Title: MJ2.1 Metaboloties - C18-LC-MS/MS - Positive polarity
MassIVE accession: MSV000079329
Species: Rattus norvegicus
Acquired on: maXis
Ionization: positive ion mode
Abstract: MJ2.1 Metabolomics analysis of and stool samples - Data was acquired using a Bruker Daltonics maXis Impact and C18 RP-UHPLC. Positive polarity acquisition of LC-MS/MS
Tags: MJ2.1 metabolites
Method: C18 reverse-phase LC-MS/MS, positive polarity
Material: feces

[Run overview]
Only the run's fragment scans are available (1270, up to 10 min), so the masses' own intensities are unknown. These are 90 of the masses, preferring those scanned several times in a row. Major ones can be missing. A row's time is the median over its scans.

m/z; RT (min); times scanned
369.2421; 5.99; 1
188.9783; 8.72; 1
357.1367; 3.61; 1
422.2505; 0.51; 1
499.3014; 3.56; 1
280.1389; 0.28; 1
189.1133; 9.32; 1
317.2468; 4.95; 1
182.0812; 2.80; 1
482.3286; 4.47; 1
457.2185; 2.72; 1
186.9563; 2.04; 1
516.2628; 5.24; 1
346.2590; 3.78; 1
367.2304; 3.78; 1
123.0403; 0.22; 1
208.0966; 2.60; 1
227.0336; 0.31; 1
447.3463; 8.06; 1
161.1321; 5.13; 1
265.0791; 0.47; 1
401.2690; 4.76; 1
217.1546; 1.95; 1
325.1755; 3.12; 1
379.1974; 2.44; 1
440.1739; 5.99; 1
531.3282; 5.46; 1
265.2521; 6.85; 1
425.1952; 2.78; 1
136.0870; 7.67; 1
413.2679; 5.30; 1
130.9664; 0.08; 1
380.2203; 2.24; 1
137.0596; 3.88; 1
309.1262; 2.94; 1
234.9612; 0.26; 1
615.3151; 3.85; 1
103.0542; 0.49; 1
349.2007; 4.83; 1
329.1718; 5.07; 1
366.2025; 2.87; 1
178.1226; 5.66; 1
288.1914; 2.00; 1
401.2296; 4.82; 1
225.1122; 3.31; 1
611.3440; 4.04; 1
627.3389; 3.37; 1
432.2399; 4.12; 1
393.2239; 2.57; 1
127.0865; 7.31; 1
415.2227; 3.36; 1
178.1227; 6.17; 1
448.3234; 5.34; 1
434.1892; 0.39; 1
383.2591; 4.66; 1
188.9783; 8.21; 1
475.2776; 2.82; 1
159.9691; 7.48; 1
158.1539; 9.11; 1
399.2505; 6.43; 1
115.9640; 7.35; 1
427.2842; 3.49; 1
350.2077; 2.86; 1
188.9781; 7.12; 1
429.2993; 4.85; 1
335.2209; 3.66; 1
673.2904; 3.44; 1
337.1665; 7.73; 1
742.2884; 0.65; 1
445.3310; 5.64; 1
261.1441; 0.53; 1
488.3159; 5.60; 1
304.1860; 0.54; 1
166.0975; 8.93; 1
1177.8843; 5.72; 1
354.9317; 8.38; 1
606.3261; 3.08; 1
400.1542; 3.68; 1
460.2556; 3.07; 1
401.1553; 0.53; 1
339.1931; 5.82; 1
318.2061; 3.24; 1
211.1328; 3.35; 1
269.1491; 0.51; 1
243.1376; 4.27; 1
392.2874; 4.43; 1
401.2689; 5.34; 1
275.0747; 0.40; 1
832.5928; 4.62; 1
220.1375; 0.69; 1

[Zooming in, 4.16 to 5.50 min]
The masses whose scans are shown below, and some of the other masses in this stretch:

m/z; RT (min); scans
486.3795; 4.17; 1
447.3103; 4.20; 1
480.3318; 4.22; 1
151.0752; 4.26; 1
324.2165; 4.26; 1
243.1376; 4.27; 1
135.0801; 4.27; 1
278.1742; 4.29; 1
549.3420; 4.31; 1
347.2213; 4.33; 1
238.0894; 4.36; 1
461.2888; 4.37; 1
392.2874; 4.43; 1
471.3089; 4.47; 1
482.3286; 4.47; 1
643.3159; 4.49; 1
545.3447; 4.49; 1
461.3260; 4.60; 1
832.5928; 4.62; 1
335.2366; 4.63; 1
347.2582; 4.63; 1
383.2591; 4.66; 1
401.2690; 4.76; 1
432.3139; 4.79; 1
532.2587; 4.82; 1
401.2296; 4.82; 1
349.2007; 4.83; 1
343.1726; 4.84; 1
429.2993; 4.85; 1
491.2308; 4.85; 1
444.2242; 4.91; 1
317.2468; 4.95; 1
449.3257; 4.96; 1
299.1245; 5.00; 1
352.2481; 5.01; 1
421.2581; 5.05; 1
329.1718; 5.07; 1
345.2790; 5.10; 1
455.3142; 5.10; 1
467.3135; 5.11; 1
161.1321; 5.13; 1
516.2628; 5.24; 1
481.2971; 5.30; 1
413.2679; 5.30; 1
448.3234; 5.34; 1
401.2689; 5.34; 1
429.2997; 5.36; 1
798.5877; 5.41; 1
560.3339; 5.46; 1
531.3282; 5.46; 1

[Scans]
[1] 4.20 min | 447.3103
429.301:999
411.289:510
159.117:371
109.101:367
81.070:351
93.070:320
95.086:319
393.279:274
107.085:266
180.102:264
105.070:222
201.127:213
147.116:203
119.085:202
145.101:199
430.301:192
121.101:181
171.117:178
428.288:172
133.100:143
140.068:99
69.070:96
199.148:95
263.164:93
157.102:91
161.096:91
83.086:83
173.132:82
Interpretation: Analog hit: a known compound | CC(CCC(=O)O)C1CCC2C3CC(=O)C4CC(O)CCC4(C)C3CCC12C | [M+H]+ | delta +56.0262 | +C3H4O. (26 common, 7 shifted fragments) Ion C27H43O5+, neutral C27H42O5. The formula is firmer than the structure.
Assigned peaks:
429.301 C27H41O4+ (loss of H2O)
411.289 C27H39O3+ (loss of 2 H2O)
393.279 C27H37O2+ (loss of 3 H2O)
201.127 C14H17O+
199.148 C15H19+
173.132 C13H17+
171.117 C13H15+
161.096 C11H13O+
159.117 C12H15+
157.102 C12H13+
147.116 C11H15+
145.101 C11H13+
133.100 C10H13+
121.101 C9H13+
119.085 C9H11+
109.101 C8H13+
107.085 C8H11+
105.070 C8H9+
95.086 C7H11+
93.070 C7H9+
83.086 C6H11+
81.070 C6H9+
69.070 C5H9+

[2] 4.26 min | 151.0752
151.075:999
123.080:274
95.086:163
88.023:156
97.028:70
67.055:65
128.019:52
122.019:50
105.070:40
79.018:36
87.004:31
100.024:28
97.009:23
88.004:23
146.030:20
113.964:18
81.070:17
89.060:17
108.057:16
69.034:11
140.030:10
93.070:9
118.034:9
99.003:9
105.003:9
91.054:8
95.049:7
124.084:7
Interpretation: The ion is C9H11O2+. Confidence 0.99.
Assigned peaks:
151.075 precursor
123.080 C8H11O+ (loss of CO)
105.070 C8H9+ (loss of CH2O2)
97.028 C5H5O2+ (loss of C4H6)
95.086 C7H11+ (loss of C2O2)
81.070 C6H9+ (loss of C3H2O2)
79.018 C5H3O+ (loss of C4H8O)
69.034 C4H5O+ (loss of C5H6O)
67.055 C5H7+ (loss of C4H4O2)

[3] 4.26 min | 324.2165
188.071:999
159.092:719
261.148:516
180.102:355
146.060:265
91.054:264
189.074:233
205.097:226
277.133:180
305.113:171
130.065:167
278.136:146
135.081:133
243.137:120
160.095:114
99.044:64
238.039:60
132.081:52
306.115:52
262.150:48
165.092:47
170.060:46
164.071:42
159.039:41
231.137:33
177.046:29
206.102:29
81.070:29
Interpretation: The ion is C18H30NO4+. A better scan would help confirm this. Much of the strong signal is not assigned to this ion.

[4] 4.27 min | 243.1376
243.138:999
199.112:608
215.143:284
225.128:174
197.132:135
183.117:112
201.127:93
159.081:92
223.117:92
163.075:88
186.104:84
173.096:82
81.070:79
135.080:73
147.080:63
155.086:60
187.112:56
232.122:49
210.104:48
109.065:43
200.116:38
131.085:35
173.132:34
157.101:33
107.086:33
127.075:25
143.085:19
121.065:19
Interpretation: The ion is C16H19O2+. Confidence 1.00.
Assigned peaks:
243.138 precursor
225.128 C16H17O+ (loss of H2O)
215.143 C15H19O+ (loss of CO)
201.127 C14H17O+ (loss of C2H2O)
199.112 C14H15O+ (loss of C2H4O)
197.132 C15H17+ (loss of CH2O2)
187.112 C13H15O+ (loss of C3H4O)
186.104 C13H14O+•
183.117 C14H15+ (loss of C2H4O2)
173.132 C13H17+ (loss of C3H2O2)
173.096 C12H13O+ (loss of C4H6O)
163.075 C10H11O2+ (loss of C6H8)
159.081 C11H11O+ (loss of C5H8O)
157.101 C12H13+ (loss of C4H6O2)
155.086 C12H11+ (loss of C4H8O2)
147.080 C10H11O+ (loss of C6H8O)
135.080 C9H11O+ (loss of C7H8O)
131.085 C10H11+ (loss of C6H8O2)
127.075 C7H11O2+ (loss of C9H8)
109.065 C7H9O+ (loss of C9H10O)
107.086 C8H11+ (loss of C8H8O2)
81.070 C6H9+ (loss of C10H10O2)

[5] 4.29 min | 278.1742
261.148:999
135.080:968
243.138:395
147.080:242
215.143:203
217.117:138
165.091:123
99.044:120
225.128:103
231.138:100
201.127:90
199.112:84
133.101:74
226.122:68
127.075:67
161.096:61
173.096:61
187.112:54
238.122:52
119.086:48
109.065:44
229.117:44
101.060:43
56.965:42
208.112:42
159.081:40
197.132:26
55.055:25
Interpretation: The ion is C16H24NO3+. Confidence 0.99.
Assigned peaks:
261.148 C16H21O3+ (loss of NH3)
243.138 C16H19O2+ (loss of H2O + NH3)
231.138 C15H19O2+ (loss of CH5NO)
226.122 C15H16NO+
225.128 C16H17O+ (loss of 2 H2O + NH3)
215.143 C15H19O+ (loss of CH5NO2)
208.112 C15H14N+
201.127 C14H17O+ (loss of C2H7NO2)
199.112 C14H15O+
187.112 C13H15O+ (loss of C3H9NO2)
173.096 C12H13O+ (loss of C4H11NO2)
165.091 C10H13O2+ (loss of C6H11NO)
161.096 C11H13O+ (loss of C5H11NO2)
159.081 C11H11O+ (loss of C5H13NO2)
147.080 C10H11O+ (loss of C6H13NO2)
135.080 C9H11O+ (loss of C7H13NO2)
133.101 C10H13+ (loss of C6H11NO3)
127.075 C7H11O2+ (loss of C9H13NO)
119.086 C9H11+ (loss of C7H13NO3)
109.065 C7H9O+ (loss of C9H15NO2)
101.060 C5H9O2+ (loss of C11H15NO)
99.044 C5H7O2+ (loss of C11H17NO)

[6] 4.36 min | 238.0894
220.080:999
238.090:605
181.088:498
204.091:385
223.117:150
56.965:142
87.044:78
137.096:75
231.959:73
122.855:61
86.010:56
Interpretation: Losses from the precursor: H2O to 220.080. Small ions: 87.044 C4H7O2+. No confident formula. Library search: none.

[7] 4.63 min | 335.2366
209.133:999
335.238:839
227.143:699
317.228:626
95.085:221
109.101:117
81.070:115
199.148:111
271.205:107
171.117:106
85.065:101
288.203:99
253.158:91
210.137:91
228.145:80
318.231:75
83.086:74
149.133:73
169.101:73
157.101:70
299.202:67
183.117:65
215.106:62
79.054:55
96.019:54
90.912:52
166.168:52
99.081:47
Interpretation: Best ion formula, uncertain: C24H31O+. Confidence 0.70.
Assigned peaks:
335.238 precursor
317.228 C24H29+ (loss of H2O)
271.205 C19H27O+ (loss of C5H4)
253.158 C18H21O+ (loss of C6H10)
227.143 C16H19O+ (loss of C8H12)
209.133 C16H17+ (loss of C8H14O)
199.148 C15H19+ (loss of C9H12O)
183.117 C14H15+ (loss of C10H16O)
171.117 C13H15+ (loss of C11H16O)
169.101 C13H13+ (loss of C11H18O)
157.101 C12H13+ (loss of C12H18O)
149.133 C11H17+ (loss of C13H14O)
109.101 C8H13+
99.081 C6H11O+
95.085 C7H11+
85.065 C5H9O+
83.086 C6H11+
81.070 C6H9+
79.054 C6H7+

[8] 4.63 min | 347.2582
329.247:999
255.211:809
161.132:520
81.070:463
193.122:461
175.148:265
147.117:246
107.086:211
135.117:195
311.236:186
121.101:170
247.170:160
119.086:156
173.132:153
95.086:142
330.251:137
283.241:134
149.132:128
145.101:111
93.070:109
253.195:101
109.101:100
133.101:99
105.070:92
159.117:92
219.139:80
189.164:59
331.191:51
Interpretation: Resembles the [M+H-2H2O]+ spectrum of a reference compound (CC(C(O)CC(=O)O)C1CCC2C3C(O)CC4CC(O)CCC4(C)C3CCC12C, m/z 373.2737); the precursor differs by -C2H2. 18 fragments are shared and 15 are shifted. That gives C22H35O3+. The scaffold is a hypothesis.
Assigned peaks:
329.247 C22H33O2+ (loss of H2O)
311.236 C22H31O+ (loss of 2 H2O)
255.211 C19H27+ (loss of C3H8O3)
247.170 C16H23O2+ (loss of C6H12O)
219.139 C14H19O2+ (loss of C8H16O)
193.122 C12H17O2+ (loss of C10H18O)
189.164 C14H21+ (loss of C8H14O3)
175.148 C13H19+ (loss of C9H16O3)
173.132 C13H17+ (loss of C9H18O3)
161.132 C12H17+ (loss of C10H18O3)
159.117 C12H15+ (loss of C10H20O3)
149.132 C11H17+ (loss of C11H18O3)
147.117 C11H15+
145.101 C11H13+
135.117 C10H15+
133.101 C10H13+
121.101 C9H13+
119.086 C9H11+
109.101 C8H13+
107.086 C8H11+
105.070 C8H9+
95.086 C7H11+
93.070 C7H9+
81.070 C6H9+

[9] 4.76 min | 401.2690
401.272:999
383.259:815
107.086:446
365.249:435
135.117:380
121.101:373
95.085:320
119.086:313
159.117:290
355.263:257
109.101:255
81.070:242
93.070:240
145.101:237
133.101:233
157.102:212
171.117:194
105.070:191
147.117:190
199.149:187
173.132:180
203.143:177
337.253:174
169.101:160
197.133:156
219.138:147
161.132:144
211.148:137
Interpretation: Level 3: related to the [M+H-H2O]+ ion of 9-acetyl-17-hydroxy-10,14-dimethyl-20-oxahexacyclo[11.9.0.0<2,10>.0<4,9>.0<14, 19>.0<19,21>]docosane, CC(=O)C12CCCCC1CC1C3CC4OC45CC(O)CCC5(C)C3CCC12C, with +O2 (+31.9898 Da). (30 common, 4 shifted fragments) That gives C25H37O4+. Probably two more oxygens; the site is not known. Treat the relationship as a lead only.
Assigned peaks:
401.272 precursor
383.259 C25H35O3+ (loss of H2O)
365.249 C25H33O2+ (loss of 2 H2O)
219.138 C14H19O2+ (loss of C11H18O2)
211.148 C16H19+ (loss of C9H18O4)
203.143 C14H19O+ (loss of C11H18O3)
199.149 C15H19+
197.133 C15H17+
173.132 C13H17+
171.117 C13H15+
169.101 C13H13+
161.132 C12H17+
159.117 C12H15+
157.102 C12H13+
147.117 C11H15+
145.101 C11H13+
135.117 C10H15+
133.101 C10H13+
121.101 C9H13+
119.086 C9H11+
109.101 C8H13+
107.086 C8H11+
105.070 C8H9+
95.085 C7H11+
93.070 C7H9+
81.070 C6H9+

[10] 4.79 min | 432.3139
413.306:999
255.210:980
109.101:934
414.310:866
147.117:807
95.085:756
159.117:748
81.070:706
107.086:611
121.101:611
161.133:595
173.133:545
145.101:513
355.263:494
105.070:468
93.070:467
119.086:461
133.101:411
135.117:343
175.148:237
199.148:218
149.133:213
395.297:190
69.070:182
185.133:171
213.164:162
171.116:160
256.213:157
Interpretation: Small ions: 173.133 C13H17+, 171.116 C13H15+, 161.133 C12H17+, 159.117 C12H15+, 149.133 C11H17+, 147.117 C11H15+, 145.101 C11H13+, 135.117 C10H15+, 133.101 C10H13+, 121.101 C9H13+, 119.086 C9H11+, 109.101 C8H13+, 107.086 C8H11+, 105.070 C8H9+, 95.085 C7H11+, 93.070 C7H9+, 81.070 C6H9+, 69.070 C5H9+. No confident formula. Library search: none.

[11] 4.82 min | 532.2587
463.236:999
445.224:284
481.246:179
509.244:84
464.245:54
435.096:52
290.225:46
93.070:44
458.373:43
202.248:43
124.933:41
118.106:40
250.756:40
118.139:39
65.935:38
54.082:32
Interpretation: Candidate ion formulas, none certain: C29H39KN3O4+ 0.69. If right, neutral C29H39N3O4, [M+K]+. Assuming C29H39KN3O4+: peaks explained: 463.236 C26H36KN2O3+, 445.224 C26H34KN2O2+, 290.225 C17H33KN+, 93.070 C7H9+. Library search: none.

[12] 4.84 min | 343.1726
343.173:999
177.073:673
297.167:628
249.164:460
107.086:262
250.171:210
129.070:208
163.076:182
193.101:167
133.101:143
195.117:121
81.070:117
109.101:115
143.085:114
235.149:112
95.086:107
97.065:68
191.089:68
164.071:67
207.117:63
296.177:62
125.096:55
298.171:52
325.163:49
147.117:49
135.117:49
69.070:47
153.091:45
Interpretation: Best ion formula, uncertain: C21H27O2S+. Confidence 0.58.
Assigned peaks:
343.173 precursor
325.163 C21H25OS+ (loss of H2O)
297.167 C20H25S+ (loss of CH2O2)
250.171 C19H22+•
249.164 C19H21+ (loss of C2H6O2S)
235.149 C18H19+ (loss of C3H8O2S)
207.117 C16H15+ (loss of C5H12O2S)
195.117 C15H15+ (loss of C6H12O2S)
193.101 C15H13+ (loss of C6H14O2S)
191.089 C12H15S+ (loss of C9H12O2)
177.073 C11H13S+ (loss of C10H14O2)
163.076 C10H11O2+ (loss of C11H16S)
153.091 C9H13O2+ (loss of C12H14S)
147.117 C11H15+ (loss of C10H12O2S)
143.085 C11H11+
135.117 C10H15+
133.101 C10H13+
129.070 C10H9+
125.096 C8H13O+
109.101 C8H13+
107.086 C8H11+
97.065 C6H9O+
95.086 C7H11+
81.070 C6H9+
69.070 C5H9+

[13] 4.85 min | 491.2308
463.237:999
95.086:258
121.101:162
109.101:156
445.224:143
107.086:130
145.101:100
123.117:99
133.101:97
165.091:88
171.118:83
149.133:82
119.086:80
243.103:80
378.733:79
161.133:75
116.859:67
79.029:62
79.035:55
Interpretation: Losses from the precursor: CO to 463.237, CH2O2 to 445.224. Small ions: 161.133 C12H17+, 149.133 C11H17+, 145.101 C11H13+, 133.101 C10H13+, 123.117 C9H15+, 121.101 C9H13+, 119.086 C9H11+, 109.101 C8H13+, 107.086 C8H11+, 95.086 C7H11+, 79.029 C4H3N2+. No confident formula. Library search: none.

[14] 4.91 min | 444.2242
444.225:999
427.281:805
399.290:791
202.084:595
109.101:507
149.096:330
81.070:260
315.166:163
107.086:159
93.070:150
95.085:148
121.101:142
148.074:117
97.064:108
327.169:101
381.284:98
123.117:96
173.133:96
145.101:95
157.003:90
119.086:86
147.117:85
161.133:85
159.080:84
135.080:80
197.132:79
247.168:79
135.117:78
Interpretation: Small ions: 173.133 C13H17+, 161.133 C12H17+, 147.117 C11H15+, 145.101 C11H13+, 135.117 C10H15+, 123.117 C9H15+, 121.101 C9H13+, 119.086 C9H11+, 109.101 C8H13+, 107.086 C8H11+, 95.085 C7H11+, 93.070 C7H9+, 81.070 C6H9+. No confident formula. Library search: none.

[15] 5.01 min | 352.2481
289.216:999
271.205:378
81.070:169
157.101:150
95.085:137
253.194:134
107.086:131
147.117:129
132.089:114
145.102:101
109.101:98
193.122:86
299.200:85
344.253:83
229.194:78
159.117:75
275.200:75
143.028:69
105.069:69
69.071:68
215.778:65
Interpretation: C20H34NO4+; most likely C20H30O4 as [M+NH4]+. No structure assigned. Confidence 0.93.
Assigned peaks:
299.200 C20H27O2+ (loss of 2 H2O + NH3)
289.216 C19H29O2+ (loss of CH5NO2)
275.200 C18H27O2+ (loss of C2H7NO2)
271.205 C19H27O+
253.194 C19H25+
193.122 C12H17O2+ (loss of C8H17NO2)
159.117 C12H15+ (loss of C8H19NO4)
157.101 C12H13+
147.117 C11H15+
145.102 C11H13+
109.101 C8H13+
107.086 C8H11+
105.069 C8H9+
95.085 C7H11+
81.070 C6H9+
69.071 C5H9+

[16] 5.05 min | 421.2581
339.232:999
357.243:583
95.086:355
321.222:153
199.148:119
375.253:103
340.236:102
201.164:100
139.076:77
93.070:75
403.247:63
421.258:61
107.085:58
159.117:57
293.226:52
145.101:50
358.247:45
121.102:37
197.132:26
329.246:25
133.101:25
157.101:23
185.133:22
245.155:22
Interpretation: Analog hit: Digitoxigenin | CC12CCC(O)CC1CCC1C2CCC2(C)C(C3=CC(=O)OC3)CCC12O | [M+H]+ | delta +46.0055 | +CH2O2. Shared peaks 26, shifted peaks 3. So [M+H]+ of C24H36O6. The link is tentative.
Assigned peaks:
421.258 precursor
403.247 C24H35O5+ (loss of H2O)
375.253 C23H35O4+ (loss of CH2O2)
357.243 C23H33O3+ (loss of CH2O2 + H2O)
339.232 C23H31O2+
321.222 C23H29O+
293.226 C22H29+
245.155 C16H21O2+ (loss of C8H16O4)
201.164 C15H21+
199.148 C15H19+
197.132 C15H17+
185.133 C14H17+
159.117 C12H15+
157.101 C12H13+
145.101 C11H13+
139.076 C8H11O2+
133.101 C10H13+
121.102 C9H13+
107.085 C8H11+
95.086 C7H11+
93.070 C7H9+

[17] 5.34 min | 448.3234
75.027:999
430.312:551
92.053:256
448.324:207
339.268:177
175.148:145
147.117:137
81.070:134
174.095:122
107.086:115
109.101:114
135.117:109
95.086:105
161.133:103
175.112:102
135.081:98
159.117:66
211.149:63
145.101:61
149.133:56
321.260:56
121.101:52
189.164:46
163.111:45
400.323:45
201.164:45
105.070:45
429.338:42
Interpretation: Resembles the [M+H-H2O]+ spectrum of Met-CDCA (CSCCC(NC(=O)CCC(C)C1CCC2C3C(O)CC4CC(O)CCC4(C)C3CCC12C)C(=O)O, m/z 506.3299); the precursor differs by -C2H2O2. 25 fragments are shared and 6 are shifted. Ion formula C27H46NO2S+. Treat the relationship as a lead only.
Assigned peaks:
448.324 precursor
430.312 C27H44NOS+ (loss of H2O)
339.268 C24H35O+
211.149 C16H19+
201.164 C15H21+
189.164 C14H21+
175.148 C13H19+
174.095 C8H16NOS+
163.111 C11H15O+
161.133 C12H17+
159.117 C12H15+
149.133 C11H17+
147.117 C11H15+
145.101 C11H13+
135.117 C10H15+
121.101 C9H13+
109.101 C8H13+
107.086 C8H11+
95.086 C7H11+
92.053 C3H10NS+
81.070 C6H9+
75.027 C3H7S+

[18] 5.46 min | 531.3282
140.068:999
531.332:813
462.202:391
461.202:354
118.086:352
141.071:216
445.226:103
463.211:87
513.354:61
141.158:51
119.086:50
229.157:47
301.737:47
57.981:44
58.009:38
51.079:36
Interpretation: Small ions: 119.086 C9H11+, 118.086 C5H12NO2+. No confident formula. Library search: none.

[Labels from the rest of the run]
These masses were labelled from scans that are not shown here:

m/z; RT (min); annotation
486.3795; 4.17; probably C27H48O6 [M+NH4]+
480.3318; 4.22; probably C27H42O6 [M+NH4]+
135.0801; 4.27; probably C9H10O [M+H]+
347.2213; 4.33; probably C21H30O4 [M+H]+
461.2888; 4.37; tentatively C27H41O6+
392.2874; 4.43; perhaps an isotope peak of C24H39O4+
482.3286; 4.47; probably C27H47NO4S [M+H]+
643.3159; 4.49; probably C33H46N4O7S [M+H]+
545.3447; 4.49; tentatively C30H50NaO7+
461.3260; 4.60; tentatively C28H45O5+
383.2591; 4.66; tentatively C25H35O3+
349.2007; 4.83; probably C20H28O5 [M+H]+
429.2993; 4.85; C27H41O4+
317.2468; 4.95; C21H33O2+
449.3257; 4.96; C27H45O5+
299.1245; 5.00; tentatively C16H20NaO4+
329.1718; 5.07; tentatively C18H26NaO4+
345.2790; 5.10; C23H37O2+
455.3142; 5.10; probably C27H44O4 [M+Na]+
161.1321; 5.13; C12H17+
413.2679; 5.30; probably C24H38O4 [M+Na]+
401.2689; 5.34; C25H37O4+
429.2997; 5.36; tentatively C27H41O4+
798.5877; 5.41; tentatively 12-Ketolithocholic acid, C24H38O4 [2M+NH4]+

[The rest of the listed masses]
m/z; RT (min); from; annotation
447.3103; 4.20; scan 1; probably C27H42O5 [M+H]+
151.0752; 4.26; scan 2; C9H11O2+
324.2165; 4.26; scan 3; probably C18H30NO4+ (the spectrum may be mixed)
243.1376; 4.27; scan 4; C16H19O2+
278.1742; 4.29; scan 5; C16H24NO3+
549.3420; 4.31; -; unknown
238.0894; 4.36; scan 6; unknown
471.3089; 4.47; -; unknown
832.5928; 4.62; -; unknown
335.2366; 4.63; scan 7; tentatively C24H31O+
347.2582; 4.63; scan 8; C22H35O3+
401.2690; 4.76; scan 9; C25H37O4+
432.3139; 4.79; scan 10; unknown
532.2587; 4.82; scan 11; unknown
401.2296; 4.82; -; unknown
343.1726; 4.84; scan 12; tentatively C21H27O2S+
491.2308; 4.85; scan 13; unknown
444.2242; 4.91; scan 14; unknown
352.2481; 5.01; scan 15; probably C20H30O4 [M+NH4]+
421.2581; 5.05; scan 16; probably C24H36O6 [M+H]+
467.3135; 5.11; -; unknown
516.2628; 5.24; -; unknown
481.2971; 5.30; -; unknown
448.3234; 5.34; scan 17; C27H46NO2S+
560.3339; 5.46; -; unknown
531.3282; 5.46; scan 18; unknown